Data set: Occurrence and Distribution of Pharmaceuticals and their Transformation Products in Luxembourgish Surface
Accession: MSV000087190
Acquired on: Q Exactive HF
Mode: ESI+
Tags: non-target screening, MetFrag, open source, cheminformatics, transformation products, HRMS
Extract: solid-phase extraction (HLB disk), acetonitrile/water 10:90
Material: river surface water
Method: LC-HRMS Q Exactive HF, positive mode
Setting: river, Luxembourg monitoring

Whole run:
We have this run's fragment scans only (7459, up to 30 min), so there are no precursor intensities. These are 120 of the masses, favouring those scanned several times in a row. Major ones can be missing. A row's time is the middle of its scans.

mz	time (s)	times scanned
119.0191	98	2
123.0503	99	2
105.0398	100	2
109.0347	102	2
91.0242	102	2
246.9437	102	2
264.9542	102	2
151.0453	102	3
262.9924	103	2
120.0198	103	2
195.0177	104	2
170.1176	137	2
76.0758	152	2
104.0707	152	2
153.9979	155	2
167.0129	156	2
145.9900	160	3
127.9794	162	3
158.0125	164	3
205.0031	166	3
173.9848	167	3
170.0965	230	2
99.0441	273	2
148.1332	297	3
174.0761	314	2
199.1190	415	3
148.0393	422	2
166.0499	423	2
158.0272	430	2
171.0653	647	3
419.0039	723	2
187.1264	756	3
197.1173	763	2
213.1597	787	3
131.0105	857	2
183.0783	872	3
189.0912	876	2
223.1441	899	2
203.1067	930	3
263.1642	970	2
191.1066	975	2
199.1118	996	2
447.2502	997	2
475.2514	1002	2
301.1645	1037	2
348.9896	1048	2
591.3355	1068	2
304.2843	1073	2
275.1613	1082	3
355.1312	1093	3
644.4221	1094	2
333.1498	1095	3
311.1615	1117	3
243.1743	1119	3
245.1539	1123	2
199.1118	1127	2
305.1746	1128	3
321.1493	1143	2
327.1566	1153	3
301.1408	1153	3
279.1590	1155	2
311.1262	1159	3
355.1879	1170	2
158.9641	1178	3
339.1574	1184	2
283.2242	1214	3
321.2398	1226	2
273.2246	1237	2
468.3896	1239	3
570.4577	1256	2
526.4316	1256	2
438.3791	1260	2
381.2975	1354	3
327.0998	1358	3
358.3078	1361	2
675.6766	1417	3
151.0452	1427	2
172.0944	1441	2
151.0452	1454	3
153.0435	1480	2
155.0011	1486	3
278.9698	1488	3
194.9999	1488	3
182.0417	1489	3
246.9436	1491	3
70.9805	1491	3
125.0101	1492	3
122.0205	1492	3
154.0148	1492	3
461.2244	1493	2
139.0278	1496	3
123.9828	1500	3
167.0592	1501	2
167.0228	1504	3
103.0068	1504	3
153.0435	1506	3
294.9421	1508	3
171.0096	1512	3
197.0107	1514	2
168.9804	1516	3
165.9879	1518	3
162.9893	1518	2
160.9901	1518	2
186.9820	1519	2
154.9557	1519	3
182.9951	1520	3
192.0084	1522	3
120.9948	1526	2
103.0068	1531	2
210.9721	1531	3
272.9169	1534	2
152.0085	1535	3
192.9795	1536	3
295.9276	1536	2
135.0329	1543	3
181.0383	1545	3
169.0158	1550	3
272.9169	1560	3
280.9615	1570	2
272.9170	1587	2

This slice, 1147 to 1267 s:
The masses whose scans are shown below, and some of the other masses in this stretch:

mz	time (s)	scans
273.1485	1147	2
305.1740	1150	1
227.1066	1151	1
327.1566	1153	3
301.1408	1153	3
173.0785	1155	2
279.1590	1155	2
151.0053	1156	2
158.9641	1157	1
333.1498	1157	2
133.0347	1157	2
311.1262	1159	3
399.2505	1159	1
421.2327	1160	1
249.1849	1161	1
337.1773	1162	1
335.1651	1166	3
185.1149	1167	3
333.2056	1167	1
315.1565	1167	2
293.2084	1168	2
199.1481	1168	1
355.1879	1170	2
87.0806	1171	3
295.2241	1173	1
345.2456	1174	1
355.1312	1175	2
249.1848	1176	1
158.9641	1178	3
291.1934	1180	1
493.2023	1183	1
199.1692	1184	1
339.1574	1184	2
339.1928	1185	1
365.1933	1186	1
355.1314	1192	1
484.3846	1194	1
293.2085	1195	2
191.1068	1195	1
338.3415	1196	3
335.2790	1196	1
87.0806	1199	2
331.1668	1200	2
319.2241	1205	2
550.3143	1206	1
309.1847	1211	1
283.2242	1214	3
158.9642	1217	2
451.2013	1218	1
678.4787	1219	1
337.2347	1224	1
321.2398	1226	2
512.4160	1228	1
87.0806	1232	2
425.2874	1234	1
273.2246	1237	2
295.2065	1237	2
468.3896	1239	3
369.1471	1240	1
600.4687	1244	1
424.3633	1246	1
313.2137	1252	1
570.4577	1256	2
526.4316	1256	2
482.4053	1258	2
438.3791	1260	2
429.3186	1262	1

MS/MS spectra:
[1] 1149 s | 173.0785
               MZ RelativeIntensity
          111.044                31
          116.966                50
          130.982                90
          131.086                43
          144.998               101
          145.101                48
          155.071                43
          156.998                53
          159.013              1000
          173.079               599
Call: Tentative composition C6H14NaO4+. Another ion of the same compound would help confirm this.

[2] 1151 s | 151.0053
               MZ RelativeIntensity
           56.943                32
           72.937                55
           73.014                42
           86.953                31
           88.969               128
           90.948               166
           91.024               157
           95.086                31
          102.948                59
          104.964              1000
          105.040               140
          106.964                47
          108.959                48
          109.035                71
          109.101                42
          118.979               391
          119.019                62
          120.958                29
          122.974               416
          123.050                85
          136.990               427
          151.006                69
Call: Likely iron adduct ion: FeC3H11O3+. Confidence 0.97.

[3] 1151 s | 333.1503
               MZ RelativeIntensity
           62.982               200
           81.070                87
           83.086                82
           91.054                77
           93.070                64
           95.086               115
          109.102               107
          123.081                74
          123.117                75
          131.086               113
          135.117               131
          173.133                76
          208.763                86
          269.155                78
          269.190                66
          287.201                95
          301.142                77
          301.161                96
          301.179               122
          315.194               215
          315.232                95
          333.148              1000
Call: By mass alone: 135.117 C10H15+, 131.086 C10H11+, 123.117 C9H15+, 109.102 C8H13+, 95.086 C7H11+, 93.070 C7H9+, 91.054 C7H7+, 83.086 C6H11+, 81.070 C6H9+. Possible markers: 91.054 (benzyl or tropylium).

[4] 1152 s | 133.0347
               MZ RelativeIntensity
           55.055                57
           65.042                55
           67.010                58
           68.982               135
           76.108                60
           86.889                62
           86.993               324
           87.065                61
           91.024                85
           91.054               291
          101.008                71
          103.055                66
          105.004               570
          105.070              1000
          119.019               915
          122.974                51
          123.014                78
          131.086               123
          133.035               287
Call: Likely magnesium adduct ion: MgC3H9O4+. Confidence 0.83.

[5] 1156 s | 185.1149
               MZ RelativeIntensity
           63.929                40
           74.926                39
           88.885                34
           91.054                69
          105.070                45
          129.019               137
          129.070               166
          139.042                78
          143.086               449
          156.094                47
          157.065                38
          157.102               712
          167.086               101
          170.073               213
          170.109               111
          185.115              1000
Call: Unassigned.

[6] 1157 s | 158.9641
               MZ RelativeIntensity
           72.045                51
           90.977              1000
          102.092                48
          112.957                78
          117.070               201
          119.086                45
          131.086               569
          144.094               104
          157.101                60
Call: Likely salt cluster ion. Confidence 0.80.

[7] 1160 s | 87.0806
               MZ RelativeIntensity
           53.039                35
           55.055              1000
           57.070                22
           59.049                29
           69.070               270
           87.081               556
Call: C5H11O+; most likely C5H10O as [M+H]+. No structure assigned. Confidence 1.00. Likely class: Organooxygen compounds.
Annotated peaks:
- 55.055 C4H7+ (CH4O lost)
- 69.070 C5H9+ (H2O lost)
- 87.081 C5H11O+ (precursor)
Chance of each structure for C5H10O [M+H]+:
- Pentanal, CCCCC=O, p=0.06
- 2-Pentanone, CCCC(C)=O, p=0.05
- Isovaleraldehyde, CC(C)CC=O, p=0.05
- other, p=0.84

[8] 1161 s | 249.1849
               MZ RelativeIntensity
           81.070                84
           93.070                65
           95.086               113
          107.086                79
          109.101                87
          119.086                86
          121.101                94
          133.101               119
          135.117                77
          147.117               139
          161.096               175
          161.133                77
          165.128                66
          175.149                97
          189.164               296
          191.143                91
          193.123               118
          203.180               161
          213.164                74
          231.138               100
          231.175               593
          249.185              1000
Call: The ion is C16H25O2+. Confidence 1.00.
Annotated peaks:
- 81.070 C6H9+
- 93.070 C7H9+
- 95.086 C7H11+
- 107.086 C8H11+
- 109.101 C8H13+
- 119.086 C9H11+
- 121.101 C9H13+
- 133.101 C10H13+
- 135.117 C10H15+
- 147.117 C11H15+
- 161.096 C11H13O+ (C5H12O lost)
- 161.133 C12H17+ (C4H8O2 lost)
- 165.128 C11H17O+ (C5H8O lost)
- 175.149 C13H19+ (C3H6O2 lost)
- 189.164 C14H21+ (C2H4O2 lost)
- 191.143 C13H19O+ (C3H6O lost)
- 193.123 C12H17O2+ (C4H8 lost)
- 203.180 C15H23+ (CH2O2 lost)
- 213.164 C16H21+ (2 H2O lost)
- 231.175 C16H23O+ (H2O lost)
- 249.185 C16H25O2+ (precursor)

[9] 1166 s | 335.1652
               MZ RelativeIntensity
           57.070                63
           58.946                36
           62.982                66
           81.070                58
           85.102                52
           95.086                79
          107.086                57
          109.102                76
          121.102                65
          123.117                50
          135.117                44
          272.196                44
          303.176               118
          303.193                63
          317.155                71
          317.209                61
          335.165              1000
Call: Formula only (level 4): ion C22H23O3+; adduct uncertain.
Annotated peaks:
- 57.070 C4H9+
- 81.070 C6H9+
- 85.102 C6H13+
- 95.086 C7H11+
- 107.086 C8H11+
- 109.102 C8H13+
- 121.102 C9H13+
- 123.117 C9H15+
- 135.117 C10H15+
- 317.155 C22H21O2+ (H2O lost)
- 335.165 C22H23O3+ (precursor)

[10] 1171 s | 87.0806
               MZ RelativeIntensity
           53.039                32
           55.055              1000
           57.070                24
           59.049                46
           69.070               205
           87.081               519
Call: C5H11O+; most likely C5H10O as [M+H]+. No structure assigned. Confidence 1.00. Likely class: Organooxygen compounds.
Annotated peaks:
- 55.055 C4H7+ (CH4O lost)
- 59.049 C3H7O+ (C2H4 lost)
- 69.070 C5H9+ (H2O lost)
- 87.081 C5H11O+ (precursor)
Chance of each structure for C5H10O [M+H]+:
- Pentanal, CCCCC=O, p=0.06
- 2-Pentanone, CCCC(C)=O, p=0.05
- Isovaleraldehyde, CC(C)CC=O, p=0.05
- other, p=0.84

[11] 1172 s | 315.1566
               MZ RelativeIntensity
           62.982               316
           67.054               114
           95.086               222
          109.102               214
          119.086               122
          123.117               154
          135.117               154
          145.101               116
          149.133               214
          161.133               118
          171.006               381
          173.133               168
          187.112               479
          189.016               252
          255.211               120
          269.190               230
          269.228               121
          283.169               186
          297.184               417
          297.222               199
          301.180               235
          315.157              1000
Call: C17H24NaO4+; most likely C17H24O4 as [M+Na]+. No structure assigned. Confidence 0.91.
Annotated peaks:
- 67.054 C5H7+
- 95.086 C7H11+
- 109.102 C8H13+
- 119.086 C9H11+
- 123.117 C9H15+
- 135.117 C10H15+
- 145.101 C11H13+
- 149.133 C11H17+
- 161.133 C12H17+
- 173.133 C13H17+
- 187.112 C13H15O+
- 189.016 C8H6NaO4+
- 315.157 C17H24NaO4+ (precursor)

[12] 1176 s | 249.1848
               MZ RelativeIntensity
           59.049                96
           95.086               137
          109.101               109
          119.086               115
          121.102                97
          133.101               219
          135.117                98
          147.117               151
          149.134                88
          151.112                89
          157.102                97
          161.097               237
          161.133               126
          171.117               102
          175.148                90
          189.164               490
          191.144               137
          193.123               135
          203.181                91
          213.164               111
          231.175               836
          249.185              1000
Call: The ion is C16H25O2+. Confidence 1.00.
Annotated peaks:
- 59.049 C3H7O+
- 95.086 C7H11+
- 109.101 C8H13+
- 119.086 C9H11+
- 121.102 C9H13+
- 133.101 C10H13+
- 135.117 C10H15+
- 147.117 C11H15+
- 149.134 C11H17+
- 151.112 C10H15O+ (C6H10O lost)
- 161.097 C11H13O+ (C5H12O lost)
- 161.133 C12H17+ (C4H8O2 lost)
- 171.117 C13H15+
- 175.148 C13H19+ (C3H6O2 lost)
- 189.164 C14H21+ (C2H4O2 lost)
- 191.144 C13H19O+ (C3H6O lost)
- 193.123 C12H17O2+ (C4H8 lost)
- 203.181 C15H23+ (CH2O2 lost)
- 213.164 C16H21+ (2 H2O lost)
- 231.175 C16H23O+ (H2O lost)
- 249.185 C16H25O2+ (precursor)

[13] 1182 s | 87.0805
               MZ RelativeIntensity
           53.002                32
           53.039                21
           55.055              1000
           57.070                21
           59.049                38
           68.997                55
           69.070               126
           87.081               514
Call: C5H11O+; most likely C5H10O as [M+H]+. No structure assigned. Confidence 1.00. Likely class: Organooxygen compounds.
Annotated peaks:
- 55.055 C4H7+ (CH4O lost)
- 69.070 C5H9+ (H2O lost)
- 87.081 C5H11O+ (precursor)
Chance of each structure for C5H10O [M+H]+:
- Pentanal, CCCCC=O, p=0.06
- 2-Pentanone, CCCC(C)=O, p=0.05
- Isovaleraldehyde, CC(C)CC=O, p=0.05
- other, p=0.84

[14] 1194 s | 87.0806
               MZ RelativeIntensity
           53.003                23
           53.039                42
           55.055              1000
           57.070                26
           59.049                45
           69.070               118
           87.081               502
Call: C5H11O+; most likely C5H10O as [M+H]+. No structure assigned. Confidence 1.00. Likely class: Organooxygen compounds.
Annotated peaks:
- 53.039 C4H5+
- 55.055 C4H7+ (CH4O lost)
- 59.049 C3H7O+ (C2H4 lost)
- 69.070 C5H9+ (H2O lost)
- 87.081 C5H11O+ (precursor)
Chance of each structure for C5H10O [M+H]+:
- Pentanal, CCCCC=O, p=0.06
- 2-Pentanone, CCCC(C)=O, p=0.05
- Isovaleraldehyde, CC(C)CC=O, p=0.05
- other, p=0.84

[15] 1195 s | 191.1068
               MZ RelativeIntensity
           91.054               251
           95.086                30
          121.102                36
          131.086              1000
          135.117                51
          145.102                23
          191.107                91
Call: The ion is C12H15O2+. Confidence 1.00.
Annotated peaks:
- 91.054 C7H7+
- 131.086 C10H11+ (C2H4O2 lost)
- 135.117 C10H15+ (C2O2 lost)
- 191.107 C12H15O2+ (precursor)

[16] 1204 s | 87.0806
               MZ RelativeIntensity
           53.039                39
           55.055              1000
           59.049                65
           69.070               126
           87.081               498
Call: C5H11O+; most likely C5H10O as [M+H]+. No structure assigned. Confidence 1.00. Likely class: Organooxygen compounds.
Annotated peaks:
- 55.055 C4H7+ (CH4O lost)
- 59.049 C3H7O+ (C2H4 lost)
- 69.070 C5H9+ (H2O lost)
- 87.081 C5H11O+ (precursor)
Chance of each structure for C5H10O [M+H]+:
- Pentanal, CCCCC=O, p=0.06
- 2-Pentanone, CCCC(C)=O, p=0.05
- Isovaleraldehyde, CC(C)CC=O, p=0.05
- other, p=0.84

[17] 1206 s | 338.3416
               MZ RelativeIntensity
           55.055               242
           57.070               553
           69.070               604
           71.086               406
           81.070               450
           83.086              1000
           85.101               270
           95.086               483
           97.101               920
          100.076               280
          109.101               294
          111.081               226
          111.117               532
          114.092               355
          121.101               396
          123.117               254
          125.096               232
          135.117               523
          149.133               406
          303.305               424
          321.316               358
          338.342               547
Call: FA 22:1 amide, C22H43NO, [M+H]+ (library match). Double-bond position and branching are not determined. Class: fatty acid amide.
Annotated peaks:
- 57.070 C4H9+
- 69.070 C5H9+
- 71.086 C5H11+
- 81.070 C6H9+
- 83.086 C6H11+
- 85.101 C6H13+
- 95.086 C7H11+
- 97.101 C7H13+
- 100.076 C5H10NO+
- 109.101 C8H13+
- 111.081 C7H11O+
- 111.117 C8H15+
- 114.092 C6H12NO+
- 121.101 C9H13+
- 123.117 C9H15+
- 125.096 C8H13O+
- 135.117 C10H15+
- 149.133 C11H17+
- 303.305 C22H39+ (H2O + NH3 lost)
- 321.316 C22H41O+ (NH3 lost)
- 338.342 C22H44NO+ (precursor)

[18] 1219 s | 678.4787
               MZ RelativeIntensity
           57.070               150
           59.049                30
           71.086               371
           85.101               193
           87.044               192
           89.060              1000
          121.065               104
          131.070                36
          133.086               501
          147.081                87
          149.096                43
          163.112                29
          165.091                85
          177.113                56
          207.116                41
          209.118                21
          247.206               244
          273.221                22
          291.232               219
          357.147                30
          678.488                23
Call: C35H68NO11+; most likely C35H64O11 as [M+NH4]+. No structure assigned. Confidence 0.99. Likely class: Phenol ethers.
Annotated peaks:
- 57.070 C4H9+
- 71.086 C5H11+
- 85.101 C6H13+
- 87.044 C4H7O2+
- 89.060 C4H9O2+
- 121.065 C8H9O+
- 133.086 C6H13O3+
- 147.081 C10H11O+
- 149.096 C10H13O+
- 165.091 C10H13O2+
- 177.113 C8H17O4+
- 247.206 C17H27O+
- 291.232 C19H31O2+
- 678.488 C35H68NO11+ (precursor)
Chance of each structure for C35H64O11 [M+NH4]+:
- CCCCCCCCCc1ccc(OCCOCCOCCOCCOCCOCCOCCOCCOCCOCCO)cc1, p=0.29
- CCCCCCC(C)(C)c1ccc(OCCOCCOCCOCCOCCOCCOCCOCCOCCOCCO)cc1, p=0.14
- CC(C)C(C)CC(C)(C)c1ccc(OCCOCCOCCOCCOCCOCCOCCOCCOCCOCCO)cc1, p=0.06
- CC(C)CCCCCCc1ccc(OCCOCCOCCOCCOCCOCCOCCOCCOCCOCCO)cc1, p=0.03
- other, p=0.48

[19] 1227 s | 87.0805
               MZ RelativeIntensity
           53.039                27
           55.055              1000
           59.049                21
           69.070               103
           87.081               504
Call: C5H11O+; most likely C5H10O as [M+H]+. No structure assigned. Confidence 1.00. Likely class: Organooxygen compounds.
Annotated peaks:
- 55.055 C4H7+ (CH4O lost)
- 69.070 C5H9+ (H2O lost)
- 87.081 C5H11O+ (precursor)
Chance of each structure for C5H10O [M+H]+:
- Pentanal, CCCCC=O, p=0.06
- 2-Pentanone, CCCC(C)=O, p=0.05
- Isovaleraldehyde, CC(C)CC=O, p=0.05
- other, p=0.84

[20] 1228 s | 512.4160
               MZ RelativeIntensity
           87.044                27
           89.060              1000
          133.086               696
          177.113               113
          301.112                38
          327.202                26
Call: C26H58NO8+; most likely C26H54O8 as [M+NH4]+. No structure assigned. Confidence 0.93. Likely class: Organooxygen compounds.
Annotated peaks:
- 89.060 C4H9O2+
- 133.086 C6H13O3+
- 177.113 C8H17O4+
Chance of each structure for C26H54O8 [M+NH4]+:
- Dodecylheptaglycol, CCCCCCCCCCCCOCCOCCOCCOCCOCCOCCOCCO, p=0.32
- CCCCCCCCCCC(C)OCCOCCOCCOCCOCCOCCOCCO (in silico), p=0.04
- other, p=0.64

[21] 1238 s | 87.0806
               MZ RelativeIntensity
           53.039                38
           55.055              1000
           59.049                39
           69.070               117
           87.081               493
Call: C5H11O+; most likely C5H10O as [M+H]+. No structure assigned. Confidence 1.00. Likely class: Organooxygen compounds.
Annotated peaks:
- 55.055 C4H7+ (CH4O lost)
- 69.070 C5H9+ (H2O lost)
- 87.081 C5H11O+ (precursor)
Chance of each structure for C5H10O [M+H]+:
- Pentanal, CCCCC=O, p=0.06
- 2-Pentanone, CCCC(C)=O, p=0.05
- Isovaleraldehyde, CC(C)CC=O, p=0.05
- other, p=0.84

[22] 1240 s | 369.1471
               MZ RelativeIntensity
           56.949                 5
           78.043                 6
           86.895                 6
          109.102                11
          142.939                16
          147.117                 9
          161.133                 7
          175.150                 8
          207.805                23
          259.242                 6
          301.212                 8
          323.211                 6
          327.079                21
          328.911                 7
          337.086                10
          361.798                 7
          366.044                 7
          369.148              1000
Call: By mass alone: 161.133 C12H17+, 147.117 C11H15+, 109.102 C8H13+.

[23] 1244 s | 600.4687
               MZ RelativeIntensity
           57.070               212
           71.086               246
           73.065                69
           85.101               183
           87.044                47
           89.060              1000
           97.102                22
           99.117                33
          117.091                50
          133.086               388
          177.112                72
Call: Level 2: Polidocanol | C30H62O10 | [M+NH4]+ | CCCCCCCCCCCCOCCOCCOCCOCCOCCOCCOCCOCCOCCO The spectrum does not place double bonds or branches. (Organooxygen compounds).
Annotated peaks:
- 57.070 C4H9+
- 71.086 C5H11+
- 73.065 C4H9O+
- 85.101 C6H13+
- 87.044 C4H7O2+
- 89.060 C4H9O2+
- 97.102 C7H13+
- 99.117 C7H15+
- 117.091 C6H13O2+
- 133.086 C6H13O3+
- 177.112 C8H17O4+

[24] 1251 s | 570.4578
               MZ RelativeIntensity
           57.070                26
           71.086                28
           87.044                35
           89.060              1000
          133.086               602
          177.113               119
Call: C29H64NO9+; most likely C29H60O9 as [M+NH4]+. No structure assigned. Confidence 0.95. Likely class: Organooxygen compounds.
Annotated peaks:
- 89.060 C4H9O2+
- 133.086 C6H13O3+
- 177.113 C8H17O4+
Chance of each structure for C29H60O9 [M+NH4]+:
- CCCCCCCCCCCC(C)OCCOCCOCCOCCOCCOCCOCCOCCO, p=0.26
- CCCCCCCCCCCCCOCCOCCOCCOCCOCCOCCOCCOCCO, p=0.14
- CCCCCCCCCCC(CC)OCCOCCOCCOCCOCCOCCOCCOCCO (in silico), p=0.04
- CCCCCCC(CCCCCC)OCCOCCOCCOCCOCCOCCOCCOCCO (in silico), p=0.03
- other, p=0.53

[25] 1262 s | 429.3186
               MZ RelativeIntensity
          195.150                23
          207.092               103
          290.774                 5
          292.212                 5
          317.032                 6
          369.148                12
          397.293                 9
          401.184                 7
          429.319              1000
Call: Not annotated.

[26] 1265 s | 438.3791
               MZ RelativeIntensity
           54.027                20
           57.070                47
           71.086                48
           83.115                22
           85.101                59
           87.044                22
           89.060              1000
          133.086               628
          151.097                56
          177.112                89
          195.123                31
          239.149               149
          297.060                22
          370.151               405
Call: C23H52NO6+; most likely C23H48O6 as [M+NH4]+. No structure assigned. Confidence 0.95. Likely class: Organooxygen compounds.
Annotated peaks:
- 57.070 C4H9+
- 71.086 C5H11+
- 85.101 C6H13+
- 151.097 C6H15O4+
- 239.149 C10H23O6+
Chance of each structure for C23H48O6 [M+NH4]+:
- 2-[2-[2-[2-(2-tridecoxyethoxy)ethoxy]ethoxy]ethoxy]ethanol, CCCCCCCCCCCCCOCCOCCOCCOCCOCCO, p=0.44
- other, p=0.56

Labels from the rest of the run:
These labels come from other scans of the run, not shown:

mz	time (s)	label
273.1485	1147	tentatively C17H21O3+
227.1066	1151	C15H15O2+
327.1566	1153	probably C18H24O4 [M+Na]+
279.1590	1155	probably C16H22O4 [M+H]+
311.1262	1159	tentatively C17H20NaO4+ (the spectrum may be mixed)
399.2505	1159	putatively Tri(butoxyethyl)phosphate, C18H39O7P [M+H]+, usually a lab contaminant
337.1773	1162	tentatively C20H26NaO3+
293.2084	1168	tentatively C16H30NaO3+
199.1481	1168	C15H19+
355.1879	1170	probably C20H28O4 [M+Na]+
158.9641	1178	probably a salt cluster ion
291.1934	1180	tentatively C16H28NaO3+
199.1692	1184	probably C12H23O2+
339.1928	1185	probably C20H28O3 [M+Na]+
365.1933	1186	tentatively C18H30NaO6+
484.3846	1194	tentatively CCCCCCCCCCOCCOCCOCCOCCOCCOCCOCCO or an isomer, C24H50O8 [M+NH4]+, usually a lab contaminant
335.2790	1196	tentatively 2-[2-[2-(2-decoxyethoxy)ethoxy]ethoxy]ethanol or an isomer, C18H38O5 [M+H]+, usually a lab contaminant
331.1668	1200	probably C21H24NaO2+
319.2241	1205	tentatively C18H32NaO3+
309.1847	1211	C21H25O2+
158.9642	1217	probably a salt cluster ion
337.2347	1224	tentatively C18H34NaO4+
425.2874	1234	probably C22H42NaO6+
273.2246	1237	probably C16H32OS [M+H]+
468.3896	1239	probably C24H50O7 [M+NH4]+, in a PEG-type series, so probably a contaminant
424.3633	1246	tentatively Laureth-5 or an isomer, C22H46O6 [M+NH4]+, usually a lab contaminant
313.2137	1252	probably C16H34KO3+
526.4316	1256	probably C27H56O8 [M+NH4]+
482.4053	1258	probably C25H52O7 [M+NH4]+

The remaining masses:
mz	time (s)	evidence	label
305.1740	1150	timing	probably [M+H]+ of the molecule that gives 327.1566 (C18H24O4)
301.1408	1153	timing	probably [M+Na]+ of the molecule that gives 279.1590 (C16H22O4)
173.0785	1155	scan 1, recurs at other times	tentatively C6H14NaO4+ (perhaps background, or a peak's tail)
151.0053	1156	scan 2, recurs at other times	probably an iron adduct ion (perhaps background, or a peak's tail)
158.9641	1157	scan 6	probably a salt cluster ion
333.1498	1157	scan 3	no label
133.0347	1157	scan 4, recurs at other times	probably a magnesium adduct ion (perhaps background, or a peak's tail)
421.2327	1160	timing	probably [M+Na]+ of the molecule that gives 399.2505 (putatively Tri(butoxyethyl)phosphate), usually a lab contaminant
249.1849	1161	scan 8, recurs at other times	C16H25O2+ (perhaps background, or a peak's tail)
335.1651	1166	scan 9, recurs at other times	C22H23O3+ (perhaps background, or a peak's tail)
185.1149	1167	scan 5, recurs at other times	no label (perhaps background, or a peak's tail)
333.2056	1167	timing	probably [M+H]+ of the molecule that gives 355.1879 (C20H28O4)
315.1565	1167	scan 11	probably C17H24O4 [M+Na]+
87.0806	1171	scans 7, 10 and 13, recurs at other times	probably C5H10O [M+H]+ (perhaps background, or a peak's tail)
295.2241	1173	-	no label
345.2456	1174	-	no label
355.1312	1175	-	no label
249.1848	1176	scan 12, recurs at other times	C16H25O2+ (perhaps background, or a peak's tail)
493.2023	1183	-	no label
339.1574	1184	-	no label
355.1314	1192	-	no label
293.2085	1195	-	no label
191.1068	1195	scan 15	C12H15O2+
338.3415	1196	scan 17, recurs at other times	putatively FA 22:1 amide, C22H43NO [M+H]+, usually a lab contaminant (perhaps background, or a peak's tail)
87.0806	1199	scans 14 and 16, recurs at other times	probably C5H10O [M+H]+ (perhaps background, or a peak's tail)
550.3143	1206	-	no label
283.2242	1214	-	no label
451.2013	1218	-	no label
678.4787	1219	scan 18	probably C35H64O11 [M+NH4]+
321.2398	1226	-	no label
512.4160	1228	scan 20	probably C26H54O8 [M+NH4]+, in a PEG-type series, so probably a contaminant
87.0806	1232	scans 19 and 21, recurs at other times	probably C5H10O [M+H]+ (perhaps background, or a peak's tail)
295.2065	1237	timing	probably [M+Na]+ of the molecule that gives 273.2246 (C16H32OS)
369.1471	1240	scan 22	no label
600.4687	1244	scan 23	putatively Polidocanol or an isomer, C30H62O10 [M+NH4]+, usually a lab contaminant
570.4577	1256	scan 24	probably C29H60O9 [M+NH4]+
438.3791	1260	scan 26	probably C23H48O6 [M+NH4]+
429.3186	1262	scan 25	no label

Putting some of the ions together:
- At 1153 s, 2 masses probably come from one molecule, C18H24O4: 327.1566 [M+Na]+ and 305.1740 [M+H]+.
- At 1155 s, 2 masses probably come from one molecule, C16H22O4: 279.1590 [M+H]+ and 301.1408 [M+Na]+.
- At 1159 s, 2 masses probably come from one molecule, putatively Tri(butoxyethyl)phosphate (C18H39O7P), usually a lab contaminant: 399.2505 [M+H]+ and 421.2327 [M+Na]+.
- At 1170 s, 2 masses probably come from one molecule, C20H28O4: 355.1879 [M+Na]+ and 333.2056 [M+H]+.
- At 1237 s, 2 masses probably come from one molecule, C16H32OS: 273.2246 [M+H]+ and 295.2065 [M+Na]+.